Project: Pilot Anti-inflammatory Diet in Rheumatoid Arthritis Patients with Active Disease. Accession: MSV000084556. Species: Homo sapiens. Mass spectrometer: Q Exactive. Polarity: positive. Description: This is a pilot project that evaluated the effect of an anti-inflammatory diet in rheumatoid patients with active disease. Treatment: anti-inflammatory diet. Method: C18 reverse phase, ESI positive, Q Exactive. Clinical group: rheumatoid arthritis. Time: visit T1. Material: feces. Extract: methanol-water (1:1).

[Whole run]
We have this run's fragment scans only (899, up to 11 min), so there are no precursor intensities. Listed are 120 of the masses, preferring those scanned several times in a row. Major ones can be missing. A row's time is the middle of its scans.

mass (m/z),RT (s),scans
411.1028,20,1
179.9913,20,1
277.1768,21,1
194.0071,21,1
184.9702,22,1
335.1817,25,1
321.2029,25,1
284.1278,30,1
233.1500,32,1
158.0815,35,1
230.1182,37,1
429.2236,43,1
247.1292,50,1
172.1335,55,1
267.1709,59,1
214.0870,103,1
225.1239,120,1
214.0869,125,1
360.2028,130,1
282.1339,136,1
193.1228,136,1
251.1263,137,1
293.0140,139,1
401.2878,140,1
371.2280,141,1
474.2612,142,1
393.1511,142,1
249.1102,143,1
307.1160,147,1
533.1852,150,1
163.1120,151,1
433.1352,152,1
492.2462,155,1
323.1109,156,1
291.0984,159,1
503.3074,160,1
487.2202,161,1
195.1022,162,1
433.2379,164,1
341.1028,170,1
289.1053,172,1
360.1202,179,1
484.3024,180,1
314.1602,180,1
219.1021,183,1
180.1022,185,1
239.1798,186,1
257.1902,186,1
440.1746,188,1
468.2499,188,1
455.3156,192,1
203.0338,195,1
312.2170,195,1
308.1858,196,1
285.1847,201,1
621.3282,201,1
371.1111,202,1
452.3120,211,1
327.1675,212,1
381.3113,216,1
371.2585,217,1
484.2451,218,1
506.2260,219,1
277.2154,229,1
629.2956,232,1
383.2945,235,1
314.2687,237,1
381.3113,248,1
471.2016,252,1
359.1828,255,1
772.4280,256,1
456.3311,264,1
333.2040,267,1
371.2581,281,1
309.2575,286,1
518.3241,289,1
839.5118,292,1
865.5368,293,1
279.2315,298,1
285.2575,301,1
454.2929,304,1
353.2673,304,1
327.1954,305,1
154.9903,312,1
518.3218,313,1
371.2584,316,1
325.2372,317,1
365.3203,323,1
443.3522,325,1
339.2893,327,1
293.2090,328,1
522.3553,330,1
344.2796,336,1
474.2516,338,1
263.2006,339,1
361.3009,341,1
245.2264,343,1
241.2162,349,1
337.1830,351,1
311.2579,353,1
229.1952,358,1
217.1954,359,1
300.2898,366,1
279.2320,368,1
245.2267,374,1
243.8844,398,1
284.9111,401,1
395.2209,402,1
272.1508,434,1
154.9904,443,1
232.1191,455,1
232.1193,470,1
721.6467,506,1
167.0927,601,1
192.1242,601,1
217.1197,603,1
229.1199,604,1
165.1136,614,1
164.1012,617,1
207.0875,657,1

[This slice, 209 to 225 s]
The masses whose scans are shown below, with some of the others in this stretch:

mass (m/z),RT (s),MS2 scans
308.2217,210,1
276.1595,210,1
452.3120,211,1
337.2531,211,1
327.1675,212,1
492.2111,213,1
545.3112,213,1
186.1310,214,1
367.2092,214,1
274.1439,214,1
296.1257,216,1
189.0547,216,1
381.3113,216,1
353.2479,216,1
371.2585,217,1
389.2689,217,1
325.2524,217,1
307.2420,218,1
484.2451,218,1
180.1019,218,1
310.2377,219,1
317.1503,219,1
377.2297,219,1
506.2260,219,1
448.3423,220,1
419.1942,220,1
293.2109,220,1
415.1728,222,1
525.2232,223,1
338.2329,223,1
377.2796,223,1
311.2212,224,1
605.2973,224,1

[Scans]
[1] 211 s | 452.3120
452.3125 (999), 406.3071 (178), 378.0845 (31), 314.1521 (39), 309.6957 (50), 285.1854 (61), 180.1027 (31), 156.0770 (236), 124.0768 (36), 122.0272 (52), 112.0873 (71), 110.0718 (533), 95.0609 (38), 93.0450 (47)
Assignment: C24H42N3O5+; most likely C24H41N3O5 as [M+H]+. No structure assigned. Likely class: Carboxylic acids and derivatives.
Ranked candidates for C24H41N3O5 [M+H]+:
- O=C(O)CCCCCCCCCCCCCCCCC(=O)NC(Cc1cnc[nH]1)C(=O)O (in silico), p=0.12
- O=C(CCCCCCCC1OC1CCCCCCCCO)NC(Cc1cnc[nH]1)C(=O)O (in silico), p=0.04
- other, p=0.84
Peaks:
- 452.3125 precursor
- 406.3071 C23H40N3O3+
- 180.1027 C10H14NO2+
- 156.0770 C6H10N3O2+
- 124.0768 C7H10NO+
- 112.0873 C5H10N3+
- 110.0718 C5H8N3+
- 95.0609 C5H7N2+
- 93.0450 C5H5N2+

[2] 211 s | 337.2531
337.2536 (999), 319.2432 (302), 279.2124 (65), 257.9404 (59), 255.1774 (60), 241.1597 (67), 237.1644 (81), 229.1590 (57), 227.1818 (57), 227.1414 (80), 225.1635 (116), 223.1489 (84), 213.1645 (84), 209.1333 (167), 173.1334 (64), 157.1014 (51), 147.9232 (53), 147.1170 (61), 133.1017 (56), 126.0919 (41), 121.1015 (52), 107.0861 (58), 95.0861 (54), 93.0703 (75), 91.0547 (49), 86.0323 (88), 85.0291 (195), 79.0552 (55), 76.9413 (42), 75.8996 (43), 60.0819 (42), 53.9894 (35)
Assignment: Ion formula probably C24H33O+.
Peaks:
- 337.2536 precursor
- 319.2432 C24H31+
- 279.2124 C21H27+
- 241.1597 C17H21O+
- 237.1644 C18H21+
- 229.1590 C16H21O+
- 223.1489 C17H19+
- 213.1645 C16H21+
- 209.1333 C16H17+
- 173.1334 C13H17+
- 157.1014 C12H13+
- 147.1170 C11H15+
- 133.1017 C10H13+
- 121.1015 C9H13+
- 107.0861 C8H11+
- 95.0861 C7H11+
- 93.0703 C7H9+
- 91.0547 C7H7+
- 79.0552 C6H7+

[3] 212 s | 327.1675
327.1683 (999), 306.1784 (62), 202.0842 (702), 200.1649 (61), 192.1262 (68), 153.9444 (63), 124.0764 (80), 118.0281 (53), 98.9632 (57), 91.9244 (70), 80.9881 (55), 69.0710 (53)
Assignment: Ion formula probably C17H24N2NaO3+.
Peaks:
- 327.1683 precursor
- 202.0842 C10H13NNaO2+
- 200.1649 C11H22NO2+
- 124.0764 C7H10NO+
- 69.0710 C5H9+

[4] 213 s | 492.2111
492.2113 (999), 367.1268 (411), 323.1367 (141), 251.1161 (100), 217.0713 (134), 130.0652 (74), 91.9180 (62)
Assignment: [M+H]+ of C25H28F3N3O4; best candidate, uncertain: COc1cc2c(cc1C(=O)O)nc(Nc1ccc(OC(F)(F)F)cc1)n2C1CC(C)CC(C)(C)C1. A better scan would help confirm this.
Ranked candidates for C25H28F3N3O4 [M+H]+:
- COc1cc2c(cc1C(=O)O)nc(Nc1ccc(OC(F)(F)F)cc1)n2C1CC(C)CC(C)(C)C1, p=0.53
- other, p=0.47
Peaks:
- 492.2113 precursor
- 367.1268 C18H18F3N2O3+
- 251.1161 C13H17NO4+•
- 130.0652 C9H8N+

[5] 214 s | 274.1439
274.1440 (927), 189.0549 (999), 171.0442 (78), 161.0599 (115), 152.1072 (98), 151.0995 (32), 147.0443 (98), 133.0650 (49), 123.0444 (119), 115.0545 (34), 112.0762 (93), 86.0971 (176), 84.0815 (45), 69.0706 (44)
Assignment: [M+H]+ of C16H19NO3; best candidate, uncertain: O=C(C=CC=Cc1ccc(O)c(O)c1)N1CCCCC1. Likely class: Piperidines.
Ranked candidates for C16H19NO3 [M+H]+:
- O=C(C=CC=Cc1ccc(O)c(O)c1)N1CCCCC1, p=0.66
- other, p=0.34
Peaks:
- 274.1440 precursor
- 189.0549 C11H9O3+
- 171.0442 C11H7O2+
- 161.0599 C10H9O2+
- 152.1072 C9H14NO+
- 147.0443 C9H7O2+
- 133.0650 C9H9O+
- 123.0444 C7H7O2+
- 112.0762 C6H10NO+
- 86.0971 C5H12N+
- 84.0815 C5H10N+
- 69.0706 C5H9+

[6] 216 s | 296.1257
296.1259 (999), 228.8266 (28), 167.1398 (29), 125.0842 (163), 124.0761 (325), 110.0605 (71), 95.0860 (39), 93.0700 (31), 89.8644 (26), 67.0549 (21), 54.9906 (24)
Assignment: Appears at about the same time as scan 5, and the two masses fit one molecule, C16H19NO3, as [M+H]+ there and [M+Na]+ here. [M+Na]+ of C16H19NO3; best candidate, uncertain: O=C(C=CC=Cc1ccc(O)c(O)c1)N1CCCCC1. Another ion of the same compound would help confirm this.
Peaks:
- 296.1259 precursor
- 124.0761 C7H10NO+
- 110.0605 C6H8NO+
- 95.0860 C7H11+
- 93.0700 C7H9+
- 67.0549 C5H7+

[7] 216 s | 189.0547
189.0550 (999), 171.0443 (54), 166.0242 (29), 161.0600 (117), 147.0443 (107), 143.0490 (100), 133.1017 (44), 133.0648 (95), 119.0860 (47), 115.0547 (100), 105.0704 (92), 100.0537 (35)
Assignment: Composition C11H9O3+; not identified further.
Peaks:
- 189.0550 precursor
- 171.0443 C11H7O2+
- 161.0600 C10H9O2+
- 147.0443 C9H7O2+
- 143.0490 C10H7O+
- 133.0648 C9H9O+
- 115.0547 C9H7+
- 105.0704 C8H9+

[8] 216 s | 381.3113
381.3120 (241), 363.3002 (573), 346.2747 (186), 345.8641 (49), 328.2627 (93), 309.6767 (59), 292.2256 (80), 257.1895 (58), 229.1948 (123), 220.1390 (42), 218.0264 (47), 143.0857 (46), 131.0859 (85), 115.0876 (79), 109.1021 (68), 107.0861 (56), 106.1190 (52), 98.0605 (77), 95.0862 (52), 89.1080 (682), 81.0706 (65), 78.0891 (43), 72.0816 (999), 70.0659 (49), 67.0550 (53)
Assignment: C22H41N2O3+; most likely C22H40N2O3 as [M+H]+. No structure assigned.
Ranked candidates for C22H40N2O3 [M+H]+:
- CCCCCC(O)C=CC1CCC(=O)C1CCCCC(=O)NCCCCN (in silico), p=0.11
- other, p=0.89
Peaks:
- 381.3120 precursor
- 346.2747 C22H36NO2+
- 143.0857 C11H11+
- 131.0859 C10H11+
- 115.0876 C5H11N2O+
- 109.1021 C8H13+
- 107.0861 C8H11+
- 98.0605 C5H8NO+
- 95.0862 C7H11+
- 89.1080 C4H13N2+
- 81.0706 C6H9+
- 72.0816 C4H10N+
- 70.0659 C4H8N+
- 67.0550 C5H7+

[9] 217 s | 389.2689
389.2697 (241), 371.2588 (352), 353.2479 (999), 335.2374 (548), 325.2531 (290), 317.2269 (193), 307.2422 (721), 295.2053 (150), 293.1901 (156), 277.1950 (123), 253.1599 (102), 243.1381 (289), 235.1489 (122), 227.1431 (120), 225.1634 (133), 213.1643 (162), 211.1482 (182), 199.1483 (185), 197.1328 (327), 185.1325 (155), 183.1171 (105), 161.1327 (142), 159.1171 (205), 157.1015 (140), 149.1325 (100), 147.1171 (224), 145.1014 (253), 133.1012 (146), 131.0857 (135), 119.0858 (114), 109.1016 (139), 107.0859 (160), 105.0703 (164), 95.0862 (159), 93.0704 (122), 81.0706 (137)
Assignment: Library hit: 3-alpha-7-beta-12-keto; C24H38O5; [M+H-H2O]+; C(C)(CCC(=O)O)C1CCC2C3C(O)CC4CC(O)CCC4(C)C3CC(=O)C12C. Regioisomers cannot be ruled out by MS2. (Steroids and steroid derivatives).
Peaks:
- 389.2697 precursor
- 371.2588 C24H35O3+
- 353.2479 C24H33O2+
- 335.2374 C24H31O+
- 325.2531 C23H33O+
- 317.2269 C24H29+
- 307.2422 C23H31+
- 277.1950 C21H25+
- 243.1381 C16H19O2+
- 227.1431 C16H19O+
- 213.1643 C16H21+
- 211.1482 C16H19+
- 199.1483 C15H19+
- 197.1328 C15H17+
- 185.1325 C14H17+
- 183.1171 C14H15+
- 161.1327 C12H17+
- 159.1171 C12H15+
- 157.1015 C12H13+
- 149.1325 C11H17+
- 147.1171 C11H15+
- 145.1014 C11H13+
- 133.1012 C10H13+
- 131.0857 C10H11+
- 119.0858 C9H11+
- 107.0859 C8H11+
- 105.0703 C8H9+

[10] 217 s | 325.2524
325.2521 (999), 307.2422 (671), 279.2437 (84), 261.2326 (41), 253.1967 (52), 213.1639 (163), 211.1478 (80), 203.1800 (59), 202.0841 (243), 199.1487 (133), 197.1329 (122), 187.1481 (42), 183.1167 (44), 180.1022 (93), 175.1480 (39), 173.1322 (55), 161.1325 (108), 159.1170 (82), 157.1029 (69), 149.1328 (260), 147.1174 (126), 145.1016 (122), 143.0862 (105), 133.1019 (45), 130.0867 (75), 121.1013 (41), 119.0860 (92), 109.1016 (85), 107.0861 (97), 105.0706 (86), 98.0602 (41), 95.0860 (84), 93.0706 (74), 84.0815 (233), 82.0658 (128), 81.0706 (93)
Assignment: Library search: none. No confident formula. Precursor loses H2O to 307.2422. By mass alone: 161.1325 C12H17+, 159.1170 C12H15+, 149.1328 C11H17+, 147.1174 C11H15+, 145.1016 C11H13+, 143.0862 C11H11+, 133.1019 C10H13+, 121.1013 C9H13+, 119.0860 C9H11+, 109.1016 C8H13+, 107.0861 C8H11+, 105.0706 C8H9+, 98.0602 C5H8NO+, 95.0860 C7H11+, 93.0706 C7H9+, 84.0815 C5H10N+, 82.0658 C5H8N+, 81.0706 C6H9+. Possible markers: 84.0815 (lysine or pipecolate immonium).

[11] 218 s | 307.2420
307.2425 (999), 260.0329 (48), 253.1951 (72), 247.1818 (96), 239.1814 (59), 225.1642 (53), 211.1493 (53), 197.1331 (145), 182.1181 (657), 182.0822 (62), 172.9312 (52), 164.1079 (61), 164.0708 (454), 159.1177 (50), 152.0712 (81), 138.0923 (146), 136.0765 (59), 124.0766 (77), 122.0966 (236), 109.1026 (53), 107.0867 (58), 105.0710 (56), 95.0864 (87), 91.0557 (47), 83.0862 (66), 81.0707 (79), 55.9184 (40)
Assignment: Ion formula probably C23H31+. May be an in-source fragment. Some main peaks are unassigned, so the spectrum may be mixed.

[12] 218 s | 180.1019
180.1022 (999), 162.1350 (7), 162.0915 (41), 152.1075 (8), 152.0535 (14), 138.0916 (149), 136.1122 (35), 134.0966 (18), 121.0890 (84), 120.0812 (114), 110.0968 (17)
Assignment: Composition C10H14NO2+; not identified further.
Peaks:
- 180.1022 precursor
- 162.0915 C10H12NO+
- 152.1075 C9H14NO+
- 138.0916 C8H12NO+
- 136.1122 C9H14N+
- 134.0966 C9H12N+
- 121.0890 C8H11N+•
- 120.0812 C8H10N+
- 110.0968 C7H12N+

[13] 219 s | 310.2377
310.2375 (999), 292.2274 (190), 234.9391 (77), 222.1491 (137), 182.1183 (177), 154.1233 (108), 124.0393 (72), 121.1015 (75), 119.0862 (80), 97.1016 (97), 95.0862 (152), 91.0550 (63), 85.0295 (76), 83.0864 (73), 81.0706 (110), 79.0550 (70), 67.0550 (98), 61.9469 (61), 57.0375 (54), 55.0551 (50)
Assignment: Composition C18H32NO3+; not identified further.
Peaks:
- 310.2375 precursor
- 292.2274 C18H30NO2+
- 222.1491 C13H20NO2+
- 182.1183 C10H16NO2+
- 154.1233 C9H16NO+
- 124.0393 C6H6NO2+
- 121.1015 C9H13+
- 119.0862 C9H11+
- 97.1016 C7H13+
- 95.0862 C7H11+
- 91.0550 C7H7+
- 85.0295 C4H5O2+
- 83.0864 C6H11+
- 81.0706 C6H9+
- 79.0550 C6H7+
- 67.0550 C5H7+
- 55.0551 C4H7+

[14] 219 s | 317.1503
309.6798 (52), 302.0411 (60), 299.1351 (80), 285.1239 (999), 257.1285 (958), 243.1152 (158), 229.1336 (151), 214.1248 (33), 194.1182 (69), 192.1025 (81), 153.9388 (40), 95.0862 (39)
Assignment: C17H21N2O4+; most likely C17H20N2O4 as [M+H]+. No structure assigned.
Peaks:
- 285.1239 C16H17N2O3+
- 257.1285 C15H17N2O2+
- 229.1336 C14H17N2O+
- 194.1182 C11H16NO2+
- 192.1025 C11H14NO2+

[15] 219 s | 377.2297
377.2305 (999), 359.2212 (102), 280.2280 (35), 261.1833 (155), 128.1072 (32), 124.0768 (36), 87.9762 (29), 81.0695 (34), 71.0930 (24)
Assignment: Ion formula probably C20H34NaO5+.
Ranked candidates for C20H34O5 [M+Na]+:
- dinoprost, CCCCCC(O)C=CC1C(O)CC(O)C1CC=CCCCC(=O)O, p=0.33
- other, p=0.67
Peaks:
- 377.2305 precursor
- 359.2212 C20H32NaO4+
- 261.1833 C15H26NaO2+
- 81.0695 C6H9+

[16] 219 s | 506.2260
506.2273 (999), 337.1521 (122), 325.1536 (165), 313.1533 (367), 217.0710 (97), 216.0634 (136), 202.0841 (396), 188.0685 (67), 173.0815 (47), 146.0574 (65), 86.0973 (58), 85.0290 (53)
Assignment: C26H33N3NaO6+; most likely C26H33N3O6 as [M+Na]+. No structure assigned.
Peaks:
- 506.2273 precursor
- 337.1521 C18H22N2NaO3+
- 325.1536 C17H22N2NaO3+
- 313.1533 C16H22N2NaO3+
- 217.0710 C9H13O6+
- 216.0634 C10H11NNaO3+
- 202.0841 C10H13NNaO2+
- 188.0685 C9H11NNaO2+
- 173.0815 C8H13O4+
- 86.0973 C5H12N+
- 85.0290 C4H5O2+

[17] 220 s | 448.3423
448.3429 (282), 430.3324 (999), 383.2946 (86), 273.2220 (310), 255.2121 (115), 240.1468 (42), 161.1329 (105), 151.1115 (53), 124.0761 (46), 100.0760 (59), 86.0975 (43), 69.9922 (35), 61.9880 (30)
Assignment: Composition C27H46NO4+; not identified further. Likely class: Steroids and steroid derivatives.
Peaks:
- 448.3429 precursor
- 430.3324 C27H44NO3+
- 383.2946 C26H39O2+
- 273.2220 C19H29O+
- 255.2121 C19H27+
- 161.1329 C12H17+
- 151.1115 C10H15O+
- 124.0761 C7H10NO+
- 100.0760 C5H10NO+
- 86.0975 C5H12N+

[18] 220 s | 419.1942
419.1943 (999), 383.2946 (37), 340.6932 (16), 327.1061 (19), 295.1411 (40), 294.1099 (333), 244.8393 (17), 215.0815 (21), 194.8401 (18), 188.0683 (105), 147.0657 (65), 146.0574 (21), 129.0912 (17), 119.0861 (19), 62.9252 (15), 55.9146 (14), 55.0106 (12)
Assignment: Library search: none. No confident formula. By mass alone: 129.0912 C7H13O2+, 119.0861 C9H11+.

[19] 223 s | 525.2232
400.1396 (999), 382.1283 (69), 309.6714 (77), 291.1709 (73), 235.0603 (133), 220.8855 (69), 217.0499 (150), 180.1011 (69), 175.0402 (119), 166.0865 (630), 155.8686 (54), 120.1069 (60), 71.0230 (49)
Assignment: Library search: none. Tentative formulas, best first: C28H33N2O8+, score 0.49.

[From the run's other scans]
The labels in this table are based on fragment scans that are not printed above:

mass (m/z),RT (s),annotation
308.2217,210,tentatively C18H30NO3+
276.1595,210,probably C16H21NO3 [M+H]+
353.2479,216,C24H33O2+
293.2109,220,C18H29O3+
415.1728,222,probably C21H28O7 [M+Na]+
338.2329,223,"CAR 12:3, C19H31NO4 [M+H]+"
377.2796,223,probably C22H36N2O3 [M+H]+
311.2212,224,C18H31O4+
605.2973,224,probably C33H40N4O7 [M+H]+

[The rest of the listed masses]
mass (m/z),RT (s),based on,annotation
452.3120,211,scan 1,probably C24H41N3O5 [M+H]+
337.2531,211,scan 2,tentatively C24H33O+
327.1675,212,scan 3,tentatively C17H24N2NaO3+
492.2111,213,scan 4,"tentatively COc1cc2c(cc1C(=O)O)nc(Nc1ccc(OC(F)(F)F)cc1)n2C1CC(C)CC(C)(C)C1, C25H28F3N3O4 [M+H]+"
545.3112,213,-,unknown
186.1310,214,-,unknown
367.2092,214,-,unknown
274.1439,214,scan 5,"tentatively O=C(C=CC=Cc1ccc(O)c(O)c1)N1CCCCC1, C16H19NO3 [M+H]+"
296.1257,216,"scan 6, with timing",probably [M+Na]+ of the molecule that gives 274.1439 (tentatively O=C(C=CC=Cc1ccc(O)c(O)c1)N1CCCCC1)
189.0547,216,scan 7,C11H9O3+
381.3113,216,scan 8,probably C22H40N2O3 [M+H]+
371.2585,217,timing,probably [M+H-2H2O]+ of the molecule that gives 389.2689 (putatively 3-alpha-7-beta-12-keto)
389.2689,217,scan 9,"putatively 3-alpha-7-beta-12-keto, C24H38O5 [M+H-H2O]+"
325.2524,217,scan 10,unknown
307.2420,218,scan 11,tentatively C23H31+ (the spectrum may be mixed)
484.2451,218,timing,probably [M+H]+ of the molecule that gives 506.2260 (C26H33N3O6)
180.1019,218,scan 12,C10H14NO2+
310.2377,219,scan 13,C18H32NO3+
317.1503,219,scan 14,probably C17H20N2O4 [M+H]+
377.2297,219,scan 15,tentatively C20H34NaO5+
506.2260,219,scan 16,probably C26H33N3O6 [M+Na]+
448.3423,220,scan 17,C27H46NO4+
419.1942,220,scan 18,unknown
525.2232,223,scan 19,unknown

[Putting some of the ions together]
- At 214 s, 2 masses probably come from one molecule, tentatively O=C(C=CC=Cc1ccc(O)c(O)c1)N1CCCCC1 (C16H19NO3): 274.1439 [M+H]+ and 296.1257 [M+Na]+.
- At 217 s, 2 masses probably come from one molecule, putatively 3-alpha-7-beta-12-keto (C24H38O5): 389.2689 [M+H-H2O]+ and 371.2585 [M+H-2H2O]+.
- At 219 s, 2 masses probably come from one molecule, C26H33N3O6: 506.2260 [M+Na]+ and 484.2451 [M+H]+.